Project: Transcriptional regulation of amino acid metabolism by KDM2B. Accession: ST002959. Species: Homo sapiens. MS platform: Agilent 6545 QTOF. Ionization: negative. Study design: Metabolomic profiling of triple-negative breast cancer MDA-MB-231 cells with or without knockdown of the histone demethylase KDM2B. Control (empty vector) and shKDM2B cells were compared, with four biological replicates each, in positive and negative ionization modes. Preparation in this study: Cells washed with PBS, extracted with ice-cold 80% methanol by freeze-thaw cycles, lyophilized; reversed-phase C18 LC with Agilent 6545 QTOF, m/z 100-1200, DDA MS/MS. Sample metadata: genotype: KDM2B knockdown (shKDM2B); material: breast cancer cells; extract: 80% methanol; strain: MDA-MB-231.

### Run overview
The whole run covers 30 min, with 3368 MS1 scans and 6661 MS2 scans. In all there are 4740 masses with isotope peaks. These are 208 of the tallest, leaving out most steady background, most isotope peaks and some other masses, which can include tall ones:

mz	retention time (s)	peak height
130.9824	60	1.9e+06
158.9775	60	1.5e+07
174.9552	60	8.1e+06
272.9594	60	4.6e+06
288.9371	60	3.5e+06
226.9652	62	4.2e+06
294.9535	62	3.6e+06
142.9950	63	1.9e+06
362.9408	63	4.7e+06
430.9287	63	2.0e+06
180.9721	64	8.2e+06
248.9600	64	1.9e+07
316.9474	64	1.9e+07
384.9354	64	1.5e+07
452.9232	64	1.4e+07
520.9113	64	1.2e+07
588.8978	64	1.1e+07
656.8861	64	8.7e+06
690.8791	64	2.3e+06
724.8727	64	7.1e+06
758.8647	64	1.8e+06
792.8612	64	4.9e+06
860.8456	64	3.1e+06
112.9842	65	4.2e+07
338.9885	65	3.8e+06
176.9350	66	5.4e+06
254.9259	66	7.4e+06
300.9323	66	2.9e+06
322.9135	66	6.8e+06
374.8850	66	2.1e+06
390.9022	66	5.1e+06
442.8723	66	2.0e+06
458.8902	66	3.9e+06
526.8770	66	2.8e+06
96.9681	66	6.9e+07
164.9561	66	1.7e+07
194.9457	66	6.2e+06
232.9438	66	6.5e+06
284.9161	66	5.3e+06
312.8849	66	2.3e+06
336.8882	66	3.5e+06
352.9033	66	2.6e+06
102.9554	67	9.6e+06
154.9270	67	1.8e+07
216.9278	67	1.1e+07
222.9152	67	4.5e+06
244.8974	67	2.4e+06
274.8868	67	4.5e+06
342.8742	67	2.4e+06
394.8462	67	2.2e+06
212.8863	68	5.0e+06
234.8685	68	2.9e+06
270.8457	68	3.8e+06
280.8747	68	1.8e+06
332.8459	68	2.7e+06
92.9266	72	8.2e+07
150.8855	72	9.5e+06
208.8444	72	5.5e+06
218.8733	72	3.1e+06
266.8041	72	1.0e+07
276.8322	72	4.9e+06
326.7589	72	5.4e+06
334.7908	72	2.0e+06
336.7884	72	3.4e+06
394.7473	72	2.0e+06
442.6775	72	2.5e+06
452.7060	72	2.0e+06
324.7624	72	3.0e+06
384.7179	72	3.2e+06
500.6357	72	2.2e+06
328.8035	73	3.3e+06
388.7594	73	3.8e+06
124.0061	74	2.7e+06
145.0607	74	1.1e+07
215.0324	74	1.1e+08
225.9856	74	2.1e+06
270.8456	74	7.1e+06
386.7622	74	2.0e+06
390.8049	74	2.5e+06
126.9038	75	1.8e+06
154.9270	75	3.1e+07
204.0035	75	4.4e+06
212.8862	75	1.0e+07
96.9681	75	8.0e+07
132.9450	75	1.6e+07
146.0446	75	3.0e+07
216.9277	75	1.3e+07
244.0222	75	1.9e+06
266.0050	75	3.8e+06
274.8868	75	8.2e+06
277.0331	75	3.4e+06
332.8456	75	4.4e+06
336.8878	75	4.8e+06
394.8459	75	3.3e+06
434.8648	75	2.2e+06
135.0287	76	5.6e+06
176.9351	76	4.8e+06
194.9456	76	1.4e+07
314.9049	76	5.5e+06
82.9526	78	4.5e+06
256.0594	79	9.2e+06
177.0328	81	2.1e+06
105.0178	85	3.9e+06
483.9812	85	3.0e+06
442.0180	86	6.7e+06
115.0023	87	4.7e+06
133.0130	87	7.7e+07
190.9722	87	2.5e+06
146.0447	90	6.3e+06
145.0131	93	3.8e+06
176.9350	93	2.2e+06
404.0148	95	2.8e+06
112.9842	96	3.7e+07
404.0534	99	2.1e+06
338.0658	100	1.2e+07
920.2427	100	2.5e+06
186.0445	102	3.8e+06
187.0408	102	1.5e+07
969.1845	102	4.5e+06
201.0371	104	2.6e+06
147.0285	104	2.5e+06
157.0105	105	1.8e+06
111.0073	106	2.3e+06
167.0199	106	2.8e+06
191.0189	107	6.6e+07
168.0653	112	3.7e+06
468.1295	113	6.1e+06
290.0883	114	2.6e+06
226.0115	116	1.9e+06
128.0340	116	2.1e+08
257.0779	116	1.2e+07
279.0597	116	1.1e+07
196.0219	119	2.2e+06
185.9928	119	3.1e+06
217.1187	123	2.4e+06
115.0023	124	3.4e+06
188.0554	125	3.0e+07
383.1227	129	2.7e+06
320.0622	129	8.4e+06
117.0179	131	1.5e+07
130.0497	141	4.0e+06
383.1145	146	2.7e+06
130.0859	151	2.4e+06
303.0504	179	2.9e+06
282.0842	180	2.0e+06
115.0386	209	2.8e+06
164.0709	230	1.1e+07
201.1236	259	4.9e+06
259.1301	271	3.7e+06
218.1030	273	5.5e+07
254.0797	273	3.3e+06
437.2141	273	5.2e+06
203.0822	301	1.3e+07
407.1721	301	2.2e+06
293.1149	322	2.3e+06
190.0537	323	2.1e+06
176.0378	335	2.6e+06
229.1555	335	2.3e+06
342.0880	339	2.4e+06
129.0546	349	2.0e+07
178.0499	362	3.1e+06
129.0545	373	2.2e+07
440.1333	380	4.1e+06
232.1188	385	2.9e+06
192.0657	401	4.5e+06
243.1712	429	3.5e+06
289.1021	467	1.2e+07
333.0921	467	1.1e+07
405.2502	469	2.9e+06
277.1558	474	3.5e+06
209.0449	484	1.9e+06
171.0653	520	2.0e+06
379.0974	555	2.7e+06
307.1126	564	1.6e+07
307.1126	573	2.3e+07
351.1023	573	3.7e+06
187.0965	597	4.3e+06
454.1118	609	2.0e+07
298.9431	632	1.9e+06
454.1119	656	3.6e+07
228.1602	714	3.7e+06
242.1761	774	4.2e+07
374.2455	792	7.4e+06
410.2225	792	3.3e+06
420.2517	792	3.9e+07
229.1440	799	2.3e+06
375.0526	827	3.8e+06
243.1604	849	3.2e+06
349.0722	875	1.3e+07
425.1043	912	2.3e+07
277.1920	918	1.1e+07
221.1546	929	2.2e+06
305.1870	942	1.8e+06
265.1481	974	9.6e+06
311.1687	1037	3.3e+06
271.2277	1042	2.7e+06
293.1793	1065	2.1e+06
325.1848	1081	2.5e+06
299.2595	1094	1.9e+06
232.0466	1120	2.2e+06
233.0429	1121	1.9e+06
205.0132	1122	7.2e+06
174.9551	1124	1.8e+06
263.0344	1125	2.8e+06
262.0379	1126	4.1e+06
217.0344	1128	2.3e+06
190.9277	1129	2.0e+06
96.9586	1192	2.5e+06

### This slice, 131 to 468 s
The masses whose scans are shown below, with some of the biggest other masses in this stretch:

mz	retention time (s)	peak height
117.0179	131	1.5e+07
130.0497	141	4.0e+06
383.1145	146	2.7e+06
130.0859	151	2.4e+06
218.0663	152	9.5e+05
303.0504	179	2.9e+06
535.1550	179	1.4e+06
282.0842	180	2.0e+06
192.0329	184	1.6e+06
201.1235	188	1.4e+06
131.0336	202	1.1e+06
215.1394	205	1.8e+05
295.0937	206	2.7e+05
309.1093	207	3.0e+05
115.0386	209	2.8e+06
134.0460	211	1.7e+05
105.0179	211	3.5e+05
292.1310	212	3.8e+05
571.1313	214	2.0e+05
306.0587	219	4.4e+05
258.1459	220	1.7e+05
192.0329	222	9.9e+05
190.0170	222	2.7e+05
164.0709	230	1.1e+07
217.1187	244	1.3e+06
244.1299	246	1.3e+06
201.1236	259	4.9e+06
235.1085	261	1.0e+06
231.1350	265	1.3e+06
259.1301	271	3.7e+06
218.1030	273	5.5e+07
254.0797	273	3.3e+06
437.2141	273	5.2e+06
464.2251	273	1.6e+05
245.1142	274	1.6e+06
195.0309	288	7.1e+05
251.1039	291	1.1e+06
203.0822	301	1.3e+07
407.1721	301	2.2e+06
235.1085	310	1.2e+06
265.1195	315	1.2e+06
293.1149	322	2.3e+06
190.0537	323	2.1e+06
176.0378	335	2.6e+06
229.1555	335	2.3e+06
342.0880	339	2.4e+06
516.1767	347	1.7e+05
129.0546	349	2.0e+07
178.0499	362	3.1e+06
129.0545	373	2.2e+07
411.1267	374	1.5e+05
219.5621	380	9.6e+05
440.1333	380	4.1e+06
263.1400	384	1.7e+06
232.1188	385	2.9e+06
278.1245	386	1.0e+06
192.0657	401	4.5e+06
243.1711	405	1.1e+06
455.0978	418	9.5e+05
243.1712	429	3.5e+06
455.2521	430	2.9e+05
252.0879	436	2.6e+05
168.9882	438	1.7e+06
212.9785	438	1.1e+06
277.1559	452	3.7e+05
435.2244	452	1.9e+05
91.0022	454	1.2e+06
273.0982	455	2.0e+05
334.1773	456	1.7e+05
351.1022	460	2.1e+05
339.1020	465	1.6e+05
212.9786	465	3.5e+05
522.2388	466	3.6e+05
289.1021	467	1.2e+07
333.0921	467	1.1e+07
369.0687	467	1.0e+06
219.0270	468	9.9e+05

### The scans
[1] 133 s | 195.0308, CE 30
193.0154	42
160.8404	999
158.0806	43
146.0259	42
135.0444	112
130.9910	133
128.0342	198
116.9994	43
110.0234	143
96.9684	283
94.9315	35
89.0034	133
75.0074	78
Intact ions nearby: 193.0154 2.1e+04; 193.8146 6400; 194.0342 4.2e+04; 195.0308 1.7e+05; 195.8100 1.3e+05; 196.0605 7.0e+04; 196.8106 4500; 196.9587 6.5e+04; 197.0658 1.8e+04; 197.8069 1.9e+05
No formula scored well. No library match.

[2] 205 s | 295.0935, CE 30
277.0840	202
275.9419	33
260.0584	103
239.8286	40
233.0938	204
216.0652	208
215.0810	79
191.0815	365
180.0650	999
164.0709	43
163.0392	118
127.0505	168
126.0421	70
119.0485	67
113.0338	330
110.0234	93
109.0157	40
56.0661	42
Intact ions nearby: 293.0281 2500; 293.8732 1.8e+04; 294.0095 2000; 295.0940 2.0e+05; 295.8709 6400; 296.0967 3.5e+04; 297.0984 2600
[M-H]- of C13H16N2O6; probably Aspartyltyrosine, NC(CC(=O)O)C(=O)NC(Cc1ccc(O)cc1)C(=O)O or a near isomer. Likely class: Carboxylic acids and derivatives.
Peaks: 110.0234: C5H4NO2-; 113.0338: C4H5N2O2-; 119.0485: C8H7O-; 127.0505: C5H7N2O2-; 163.0392: C9H7O3-; 164.0709: C9H10NO2-; 180.0650: C9H10NO3-; 191.0815: C10H11N2O2-; 215.0810: C12H11N2O2- (loss of CH4O4); 216.0652: C12H10NO3- (loss of CH5NO3)

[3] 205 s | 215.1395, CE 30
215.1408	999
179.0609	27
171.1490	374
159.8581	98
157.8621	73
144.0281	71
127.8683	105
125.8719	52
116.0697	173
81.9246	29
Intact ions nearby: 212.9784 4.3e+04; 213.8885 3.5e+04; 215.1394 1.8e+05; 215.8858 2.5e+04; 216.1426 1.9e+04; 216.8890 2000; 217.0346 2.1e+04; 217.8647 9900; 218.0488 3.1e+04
Neutral losses: CO2 to 171.1490. No formula scored well. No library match.

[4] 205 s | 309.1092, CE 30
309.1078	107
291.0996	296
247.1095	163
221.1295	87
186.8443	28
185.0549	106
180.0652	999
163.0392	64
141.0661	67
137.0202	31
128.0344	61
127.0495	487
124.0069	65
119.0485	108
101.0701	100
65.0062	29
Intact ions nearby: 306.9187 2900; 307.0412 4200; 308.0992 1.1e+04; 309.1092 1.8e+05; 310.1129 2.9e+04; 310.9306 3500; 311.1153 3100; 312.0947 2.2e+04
[M-H]- of C14H18N2O6; probably alpha-Glutamyl-Tyrosine, NC(CCC(=O)O)C(=O)NC(Cc1ccc(O)cc1)C(=O)O or a near isomer. Likely class: Carboxylic acids and derivatives.
Peaks: 119.0485: C8H7O-; 127.0495: C5H7N2O2-; 128.0344: C5H6NO3-; 141.0661: C6H9N2O2-; 163.0392: C9H7O3-; 180.0652: C9H10NO3-; 185.0549: C7H9N2O4-; 309.1078: precursor

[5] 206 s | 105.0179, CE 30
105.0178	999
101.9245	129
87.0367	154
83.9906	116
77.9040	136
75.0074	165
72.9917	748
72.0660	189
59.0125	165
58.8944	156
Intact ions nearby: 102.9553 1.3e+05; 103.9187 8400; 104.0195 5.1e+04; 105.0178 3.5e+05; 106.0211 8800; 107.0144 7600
Neutral losses: CH2O to 75.0074, CH4O to 72.9917, CH2O2 to 59.0125. No formula scored well. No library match.

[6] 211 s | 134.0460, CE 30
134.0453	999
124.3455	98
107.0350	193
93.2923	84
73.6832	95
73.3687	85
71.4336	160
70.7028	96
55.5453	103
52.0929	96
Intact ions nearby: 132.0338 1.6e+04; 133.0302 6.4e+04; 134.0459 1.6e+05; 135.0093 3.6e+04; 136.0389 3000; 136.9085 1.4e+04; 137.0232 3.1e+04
Tentative composition C4H8NO4-. A better scan would help confirm this.

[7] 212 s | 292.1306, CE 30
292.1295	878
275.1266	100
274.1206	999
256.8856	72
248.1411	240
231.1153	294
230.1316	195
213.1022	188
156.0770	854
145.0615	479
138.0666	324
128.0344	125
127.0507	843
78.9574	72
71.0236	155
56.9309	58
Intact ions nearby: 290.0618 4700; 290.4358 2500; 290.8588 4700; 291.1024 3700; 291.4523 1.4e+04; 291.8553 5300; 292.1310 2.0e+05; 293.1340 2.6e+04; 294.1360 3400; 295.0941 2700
No formula scored well. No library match.

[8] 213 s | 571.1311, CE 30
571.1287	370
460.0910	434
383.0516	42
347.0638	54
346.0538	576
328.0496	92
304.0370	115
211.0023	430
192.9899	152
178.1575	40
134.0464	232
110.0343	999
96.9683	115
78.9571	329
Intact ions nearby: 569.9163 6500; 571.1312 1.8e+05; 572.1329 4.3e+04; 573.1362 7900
Likely formula C19H25N8O11P ([M-H]-, ion C19H24N8O11P-).
Peaks: 96.9683: H2O4P-; 110.0343: C4H4N3O-; 134.0464: C5H4N5-; 347.0638: C13H12N6O4P-; 571.1287: precursor
Possible structures for C19H25N8O11P [M-H]- (probability): CpA, Nc1ccn(C2OC(CO)C(OP(=O)(O)OCC3OC(n4cnc5c(N)ncnc54)C(O)C3O)C2O)c(=O)n1 0.18; Nc1ccn(C2OC(COP(=O)(O)OC3C(CO)OC(n4cnc5c(N)ncnc54)C3O)C(O)C2O)c(=O)n1 0.08; Nc1ccn(C2OC(CO)C(O)C2OP(=O)(O)OCC2OC(n3cnc4c(N)ncnc43)C(O)C2O)c(=O)n1 0.08; Nc1ccn(C2OC(COP(=O)(O)OC3C(O)C(CO)OC3n3cnc4c(N)ncnc43)C(O)C2O)c(=O)n1 0.04; none of these 0.62

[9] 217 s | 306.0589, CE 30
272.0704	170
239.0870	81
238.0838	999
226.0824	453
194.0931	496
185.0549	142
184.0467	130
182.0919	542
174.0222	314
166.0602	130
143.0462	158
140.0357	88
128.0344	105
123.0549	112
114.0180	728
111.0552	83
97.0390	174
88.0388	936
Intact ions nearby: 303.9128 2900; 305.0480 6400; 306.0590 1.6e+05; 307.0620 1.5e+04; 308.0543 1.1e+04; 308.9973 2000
Likely formula C10H17N3O4S2 ([M-H]-, ion C10H16N3O4S2-).
Peaks: 88.0388: C3H6NO2-; 97.0390: C4H5N2O-; 111.0552: C5H7N2O-; 114.0180: C4H4NO3-; 123.0549: C6H7N2O-; 128.0344: C5H6NO3-; 166.0602: C7H8N3O2-; 174.0222: C6H8NO3S-; 182.0919: C8H12N3O2-; 184.0467: C7H8N2O4-•; 185.0549: C7H9N2O4-; 226.0824: C9H12N3O4- (loss of CH4S2)

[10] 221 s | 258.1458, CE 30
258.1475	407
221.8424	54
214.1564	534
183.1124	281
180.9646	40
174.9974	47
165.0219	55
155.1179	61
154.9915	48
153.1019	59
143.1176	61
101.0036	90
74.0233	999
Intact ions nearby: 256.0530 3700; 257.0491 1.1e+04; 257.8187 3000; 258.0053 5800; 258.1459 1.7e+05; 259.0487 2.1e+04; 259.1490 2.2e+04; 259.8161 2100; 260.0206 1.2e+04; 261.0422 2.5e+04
Neutral losses: C2H5NO2 to 183.1124. No formula scored well. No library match.

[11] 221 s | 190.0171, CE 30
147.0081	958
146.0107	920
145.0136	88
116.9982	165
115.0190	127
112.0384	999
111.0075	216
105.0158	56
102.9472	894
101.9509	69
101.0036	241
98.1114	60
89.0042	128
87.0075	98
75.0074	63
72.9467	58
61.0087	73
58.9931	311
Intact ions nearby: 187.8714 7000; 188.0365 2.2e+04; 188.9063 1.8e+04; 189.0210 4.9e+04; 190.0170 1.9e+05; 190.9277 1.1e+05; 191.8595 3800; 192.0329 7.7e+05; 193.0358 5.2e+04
No formula scored well. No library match.

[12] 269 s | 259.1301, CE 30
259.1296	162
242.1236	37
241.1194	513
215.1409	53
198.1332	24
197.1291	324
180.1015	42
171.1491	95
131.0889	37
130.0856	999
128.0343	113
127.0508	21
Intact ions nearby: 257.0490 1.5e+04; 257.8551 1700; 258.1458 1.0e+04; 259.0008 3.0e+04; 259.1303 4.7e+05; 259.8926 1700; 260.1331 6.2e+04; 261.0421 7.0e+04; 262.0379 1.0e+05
Likely formula C11H20N2O5 ([M-H]-, ion C11H19N2O5-). The call may need more than this one scan.
Peaks: 128.0343: C5H6NO3-; 130.0856: C6H12NO2-; 171.1491: C9H19N2O- (loss of C2O4); 180.1015: C10H14NO2- (loss of CH5NO3); 259.1296: precursor
Possible structures for C11H20N2O5 [M-H]- (probability): gamma-Glutamylleucine, CC(C)CC(NC(=O)CCC(N)C(=O)O)C(=O)O 0.12; gamma-Glu-Ile, CCC(C)C(NC(=O)CCC(N)C(=O)O)C(=O)O 0.09; none of these 0.79

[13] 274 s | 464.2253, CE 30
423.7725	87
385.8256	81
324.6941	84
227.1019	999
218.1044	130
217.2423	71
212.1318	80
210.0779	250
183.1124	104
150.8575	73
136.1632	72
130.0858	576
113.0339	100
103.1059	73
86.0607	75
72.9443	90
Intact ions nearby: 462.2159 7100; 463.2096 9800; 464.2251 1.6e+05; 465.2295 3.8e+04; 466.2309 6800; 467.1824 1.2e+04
No formula scored well. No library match.

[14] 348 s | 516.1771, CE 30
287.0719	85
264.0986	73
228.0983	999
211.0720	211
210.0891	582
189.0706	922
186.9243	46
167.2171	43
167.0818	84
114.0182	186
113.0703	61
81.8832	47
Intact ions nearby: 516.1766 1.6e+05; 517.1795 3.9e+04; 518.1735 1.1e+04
Likely formula C20H31N5O9S ([M-H]-, ion C20H30N5O9S-).
Peaks: 113.0703: C5H9N2O-; 114.0182: C4H4NO3-; 167.0818: C8H11N2O2-; 228.0983: C11H16O5-•; 287.0719: C16H15O3S-
Possible structures for C20H31N5O9S [M-H]- (probability): CSCCC(NC(C)=O)C(=O)NC(CC(=O)O)C(=O)N1CCCC1C(=O)NC(CC(N)=O)C(=O)O (in silico) 0.14; none of these 0.86

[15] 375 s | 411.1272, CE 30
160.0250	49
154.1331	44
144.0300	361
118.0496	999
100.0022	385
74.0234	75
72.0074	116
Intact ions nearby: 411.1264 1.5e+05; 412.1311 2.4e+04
[M-H]- of C15H20N6O8, probably N6-Threonylcarbamoyladenosine, CC(O)C(NC(=O)Nc1ncnc2c1ncn2C1OC(CO)C(O)C1O)C(=O)O. Likely class: Purine nucleosides.
Peaks: 74.0234: C2H4NO2- glycinate; 118.0496: C4H8NO3- (piece *NC(C(=O)O)C(C)O)
Possible structures for C15H20N6O8 [M-H]- (probability): N6-Threonylcarbamoyladenosine, CC(O)C(NC(=O)Nc1ncnc2c1ncn2C1OC(CO)C(O)C1O)C(=O)O 0.86; none of these 0.14

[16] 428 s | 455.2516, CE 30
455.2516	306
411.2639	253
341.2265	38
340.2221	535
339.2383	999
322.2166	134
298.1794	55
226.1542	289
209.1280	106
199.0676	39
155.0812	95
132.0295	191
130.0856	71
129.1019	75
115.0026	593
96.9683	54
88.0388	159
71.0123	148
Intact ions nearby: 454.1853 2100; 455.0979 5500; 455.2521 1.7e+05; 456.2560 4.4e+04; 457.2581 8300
Likely formula C21H36N4O7 ([M-H]-, ion C21H35N4O7-).
Peaks: 88.0388: C3H6NO2-; 115.0026: C4H3O4-; 129.1019: C6H13N2O-; 130.0856: C6H12NO2-; 132.0295: C4H6NO4-; 155.0812: C7H11N2O2-; 209.1280: C11H17N2O2-; 226.1542: C11H20N3O2-; 298.1794: C19H24NO2-; 340.2221: C17H30N3O4-; 455.2516: precursor

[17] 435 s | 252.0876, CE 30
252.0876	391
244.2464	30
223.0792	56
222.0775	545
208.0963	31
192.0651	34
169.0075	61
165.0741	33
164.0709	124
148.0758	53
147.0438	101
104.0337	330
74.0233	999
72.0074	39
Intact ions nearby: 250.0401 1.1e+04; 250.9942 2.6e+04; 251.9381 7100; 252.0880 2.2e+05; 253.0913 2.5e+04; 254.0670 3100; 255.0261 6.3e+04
Likely formula C12H15NO5 ([M-H]-, ion C12H14NO5-).
Peaks: 74.0233: C2H4NO2-; 104.0337: C3H6NO3-; 147.0438: C9H7O2-; 148.0758: C9H10NO-; 164.0709: C9H10NO2- (loss of C3H4O3); 252.0876: precursor
Possible structures for C12H15NO5 [M-H]- (probability): O=C(NC(Cc1ccccc1)C(=O)O)C(O)CO (in silico) 0.20; COc1ccc(CC(=O)NC(CO)C(=O)O)cc1 0.03; none of these 0.77

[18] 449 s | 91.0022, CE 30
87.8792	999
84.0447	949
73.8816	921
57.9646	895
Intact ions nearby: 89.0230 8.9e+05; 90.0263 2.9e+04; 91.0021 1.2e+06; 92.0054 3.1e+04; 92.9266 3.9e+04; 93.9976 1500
Likely inorganic or metal-containing ion.

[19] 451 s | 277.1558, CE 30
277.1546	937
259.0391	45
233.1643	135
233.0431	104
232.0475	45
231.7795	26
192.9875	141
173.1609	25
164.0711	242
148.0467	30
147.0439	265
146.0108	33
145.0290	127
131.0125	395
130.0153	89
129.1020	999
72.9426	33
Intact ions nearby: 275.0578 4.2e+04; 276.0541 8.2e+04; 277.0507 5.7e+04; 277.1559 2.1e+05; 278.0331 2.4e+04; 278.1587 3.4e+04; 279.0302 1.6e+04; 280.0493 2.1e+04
Composition C15H21N2O3-; not identified further. Likely class: Carboxylic acids and derivatives.
Peaks: 129.1020: C6H13N2O-; 145.0290: C9H5O2-; 147.0439: C9H7O2-; 164.0711: C9H10NO2-; 233.1643: C14H21N2O- (loss of CO2); 277.1546: precursor

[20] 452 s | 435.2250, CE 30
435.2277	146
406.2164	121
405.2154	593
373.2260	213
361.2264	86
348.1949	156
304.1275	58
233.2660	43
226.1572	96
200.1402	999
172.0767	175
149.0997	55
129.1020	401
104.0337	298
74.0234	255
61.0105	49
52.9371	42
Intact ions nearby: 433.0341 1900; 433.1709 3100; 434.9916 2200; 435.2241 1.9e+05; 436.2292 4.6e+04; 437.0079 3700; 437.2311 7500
Likely formula C21H32N4O6 ([M-H]-, ion C21H31N4O6-).
Peaks: 74.0234: C2H4NO2-; 104.0337: C3H6NO3-; 129.1020: C6H13N2O-; 226.1572: C16H20N-; 304.1275: C15H18N3O4-

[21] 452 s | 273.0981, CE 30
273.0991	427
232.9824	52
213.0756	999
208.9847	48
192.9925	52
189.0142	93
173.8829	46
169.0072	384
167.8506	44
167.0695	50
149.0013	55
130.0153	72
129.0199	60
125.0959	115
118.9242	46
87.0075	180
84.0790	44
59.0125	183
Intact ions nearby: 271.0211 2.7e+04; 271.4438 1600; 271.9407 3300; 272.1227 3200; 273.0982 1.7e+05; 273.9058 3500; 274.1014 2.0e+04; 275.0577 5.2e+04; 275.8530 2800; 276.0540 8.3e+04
Composition C12H17O7-; not identified further.
Peaks: 59.0125: C2H3O2-; 87.0075: C3H3O3-; 125.0959: C8H13O-; 167.0695: C9H11O3-; 213.0756: C10H13O5- (loss of C2H4O2)

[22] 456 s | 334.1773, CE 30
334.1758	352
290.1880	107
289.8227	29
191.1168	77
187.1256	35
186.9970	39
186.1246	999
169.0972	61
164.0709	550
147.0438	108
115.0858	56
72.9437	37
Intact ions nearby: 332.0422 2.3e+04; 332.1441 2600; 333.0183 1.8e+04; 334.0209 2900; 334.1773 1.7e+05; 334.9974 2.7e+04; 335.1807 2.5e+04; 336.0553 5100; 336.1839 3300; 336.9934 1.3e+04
Likely formula C17H25N3O4 ([M-H]-, ion C17H24N3O4-).
Peaks: 115.0858: C5H11N2O-; 147.0438: C9H7O2-; 164.0709: C9H10NO2-; 169.0972: C8H13N2O2-; 191.1168: C11H15N2O-; 334.1758: precursor
Possible structures for C17H25N3O4 [M-H]- (probability): Gly-Leu-Phe, CC(C)CC(NC(=O)CN)C(=O)NC(Cc1ccccc1)C(=O)O 0.07; Gly-Ile-Phe, CCC(C)C(NC(=O)CN)C(=O)NC(Cc1ccccc1)C(=O)O 0.04; none of these 0.89

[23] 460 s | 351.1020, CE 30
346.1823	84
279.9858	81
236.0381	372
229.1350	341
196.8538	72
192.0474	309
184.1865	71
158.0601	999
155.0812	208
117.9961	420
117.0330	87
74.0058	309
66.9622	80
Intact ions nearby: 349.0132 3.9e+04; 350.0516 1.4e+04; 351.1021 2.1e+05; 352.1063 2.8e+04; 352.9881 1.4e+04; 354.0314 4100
Likely formula C16H20N2O5S ([M-H]-, ion C16H19N2O5S-).
Peaks: 74.0058: C2H4NS-; 117.0330: C8H5O-; 117.9961: C3H4NO2S-; 155.0812: C7H11N2O2-; 158.0601: C10H8NO-; 192.0474: C10H10NOS-
Possible structures for C16H20N2O5S [M-H]- (probability): Benzylpenicilloic acid, CC1(C)SC(C(NC(=O)Cc2ccccc2)C(=O)O)NC1C(=O)O 0.45; CC1(C)SC(C(C(O)=NCC(=O)O)c2ccccc2)NC1C(=O)O 0.06; CC1(C)C(C(=O)O)N2C(=O)C(NC(=O)Cc3ccccc3)C2[SH]1O 0.05; none of these 0.44

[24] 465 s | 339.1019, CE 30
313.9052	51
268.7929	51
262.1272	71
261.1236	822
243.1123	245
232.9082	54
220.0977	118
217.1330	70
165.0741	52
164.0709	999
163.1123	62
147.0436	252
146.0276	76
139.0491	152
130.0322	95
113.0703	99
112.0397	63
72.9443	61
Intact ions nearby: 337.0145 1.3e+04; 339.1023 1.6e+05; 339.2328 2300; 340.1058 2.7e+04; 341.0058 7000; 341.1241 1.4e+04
Likely formula C15H20N2O5S ([M-H]-, ion C15H19N2O5S-).
Peaks: 112.0397: C5H6NO2-; 113.0703: C5H9N2O-; 130.0322: C5H8NOS-; 146.0276: C5H8NO2S-; 147.0436: C9H7O2-; 163.1123: C11H15O-; 164.0709: C9H10NO2-; 217.1330: C13H17N2O-; 243.1123: C14H15N2O2- (loss of CH4O3S)

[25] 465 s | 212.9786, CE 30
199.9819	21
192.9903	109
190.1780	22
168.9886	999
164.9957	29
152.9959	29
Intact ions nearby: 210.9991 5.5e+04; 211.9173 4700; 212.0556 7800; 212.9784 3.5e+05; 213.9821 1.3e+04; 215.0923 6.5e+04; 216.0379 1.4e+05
Best structure, with high confidence: PFBA, O=C(O)C(F)(F)C(F)(F)C(F)(F)F (C4HF7O2, [M-H]-).
Peaks: 168.9886: C3F7- (loss of CO2)
Possible structures for C4HF7O2 [M-H]- (probability): PFBA, O=C(O)C(F)(F)C(F)(F)C(F)(F)F 0.95; none of these 0.05

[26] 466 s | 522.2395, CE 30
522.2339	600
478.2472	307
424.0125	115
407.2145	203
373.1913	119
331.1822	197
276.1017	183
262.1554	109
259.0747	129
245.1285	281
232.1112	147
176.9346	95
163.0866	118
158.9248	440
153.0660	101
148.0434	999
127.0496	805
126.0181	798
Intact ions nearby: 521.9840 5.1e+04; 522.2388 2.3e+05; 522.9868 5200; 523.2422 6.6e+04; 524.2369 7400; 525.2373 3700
Likely formula C24H37N5O6S ([M-H]-, ion C24H36N5O6S-).
Peaks: 126.0181: C5H4NO3-; 127.0496: C5H7N2O2-; 148.0434: C5H10NO2S-; 153.0660: C7H9N2O2-; 163.0866: C9H11N2O-; 245.1285: C14H17N2O2-; 259.0747: C18H11O2-; 262.1554: C16H22O3-•; 331.1822: C19H27N2OS-; 407.2145: C21H31N2O6-; 522.2339: precursor
Possible structures for C24H37N5O6S [M-H]- (probability): CSCCC(NC(=O)C(CCC(N)=O)NC(=O)C(NC(=O)C(N)Cc1ccccc1)C(C)C)C(=O)O (in silico) 0.19; none of these 0.81

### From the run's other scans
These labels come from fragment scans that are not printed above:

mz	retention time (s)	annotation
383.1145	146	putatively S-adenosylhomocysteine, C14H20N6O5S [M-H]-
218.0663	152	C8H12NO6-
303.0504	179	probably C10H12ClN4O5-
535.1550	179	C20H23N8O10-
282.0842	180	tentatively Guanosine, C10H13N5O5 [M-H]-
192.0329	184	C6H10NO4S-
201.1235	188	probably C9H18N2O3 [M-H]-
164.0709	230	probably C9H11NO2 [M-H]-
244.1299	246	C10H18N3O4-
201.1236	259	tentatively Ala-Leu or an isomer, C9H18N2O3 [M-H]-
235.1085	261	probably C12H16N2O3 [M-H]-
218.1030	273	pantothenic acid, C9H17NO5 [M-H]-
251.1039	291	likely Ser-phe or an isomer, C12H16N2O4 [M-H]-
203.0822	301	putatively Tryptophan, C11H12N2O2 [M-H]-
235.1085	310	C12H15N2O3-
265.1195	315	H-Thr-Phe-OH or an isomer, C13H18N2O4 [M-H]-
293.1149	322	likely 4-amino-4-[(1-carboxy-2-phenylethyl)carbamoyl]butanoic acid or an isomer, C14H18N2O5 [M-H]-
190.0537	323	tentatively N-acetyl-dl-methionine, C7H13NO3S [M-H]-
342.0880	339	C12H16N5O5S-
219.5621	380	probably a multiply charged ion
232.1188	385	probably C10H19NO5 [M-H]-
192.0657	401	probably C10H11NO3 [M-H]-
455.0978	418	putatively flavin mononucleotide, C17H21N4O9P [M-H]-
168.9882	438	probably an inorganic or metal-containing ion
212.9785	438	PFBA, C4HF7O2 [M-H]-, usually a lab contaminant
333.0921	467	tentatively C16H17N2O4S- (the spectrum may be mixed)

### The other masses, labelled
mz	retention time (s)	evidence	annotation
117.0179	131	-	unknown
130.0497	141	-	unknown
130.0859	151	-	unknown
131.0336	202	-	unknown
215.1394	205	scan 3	unknown
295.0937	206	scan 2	likely Aspartyltyrosine or an isomer, C13H16N2O6 [M-H]-
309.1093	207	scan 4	likely alpha-Glutamyl-Tyrosine or an isomer, C14H18N2O6 [M-H]-
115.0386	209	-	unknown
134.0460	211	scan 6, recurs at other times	tentatively C4H8NO4- (perhaps background, or a peak's tail)
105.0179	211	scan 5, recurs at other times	unknown (perhaps background, or a peak's tail)
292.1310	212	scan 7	unknown
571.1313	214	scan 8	probably C19H25N8O11P [M-H]-
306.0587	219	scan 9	probably C10H17N3O4S2 [M-H]-
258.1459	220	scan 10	unknown
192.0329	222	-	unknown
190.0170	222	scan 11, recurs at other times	unknown (perhaps background, or a peak's tail)
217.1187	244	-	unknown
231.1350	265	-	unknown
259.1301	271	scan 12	probably C11H20N2O5 [M-H]-
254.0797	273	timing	probably [M+Cl]- of the molecule that gives 218.1030 (pantothenic acid)
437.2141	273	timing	probably [2M-H]- of the molecule that gives 218.1030 (pantothenic acid)
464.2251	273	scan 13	unknown
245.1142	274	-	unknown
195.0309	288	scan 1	unknown
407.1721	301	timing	probably [2M-H]- of the molecule that gives 203.0822 (putatively Tryptophan)
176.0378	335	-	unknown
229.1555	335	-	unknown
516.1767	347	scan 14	probably C20H31N5O9S [M-H]-
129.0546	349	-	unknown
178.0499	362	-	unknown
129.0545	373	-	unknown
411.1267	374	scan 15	likely N6-Threonylcarbamoyladenosine, C15H20N6O8 [M-H]-
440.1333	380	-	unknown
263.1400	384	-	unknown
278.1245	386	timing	probably [M+HCOO]- of the molecule that gives 232.1188 (C10H19NO5)
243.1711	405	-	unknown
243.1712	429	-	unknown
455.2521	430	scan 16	probably C21H36N4O7 [M-H]-
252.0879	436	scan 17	probably C12H15NO5 [M-H]-
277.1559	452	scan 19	C15H21N2O3-
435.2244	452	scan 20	probably C21H32N4O6 [M-H]-
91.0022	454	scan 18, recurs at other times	probably an inorganic or metal-containing ion (perhaps background, or a peak's tail)
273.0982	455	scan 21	C12H17O7-
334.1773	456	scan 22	probably C17H25N3O4 [M-H]-
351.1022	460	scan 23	probably C16H20N2O5S [M-H]-
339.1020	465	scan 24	probably C15H20N2O5S [M-H]-
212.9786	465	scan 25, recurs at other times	PFBA, C4HF7O2 [M-H]-, usually a lab contaminant (perhaps background, or a peak's tail)
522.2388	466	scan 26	probably C24H37N5O6S [M-H]-
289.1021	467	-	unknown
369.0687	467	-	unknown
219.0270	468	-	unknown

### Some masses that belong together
- At 273 s, 3 masses probably come from one molecule, pantothenic acid (C9H17NO5): 218.1030 [M-H]-, 254.0797 [M+Cl]- and 437.2141 [2M-H]-.
- At 301 s, 2 masses probably come from one molecule, putatively Tryptophan (C11H12N2O2): 203.0822 [M-H]- and 407.1721 [2M-H]-.
- At 385 s, 2 masses probably come from one molecule, C10H19NO5: 232.1188 [M-H]- and 278.1245 [M+HCOO]-.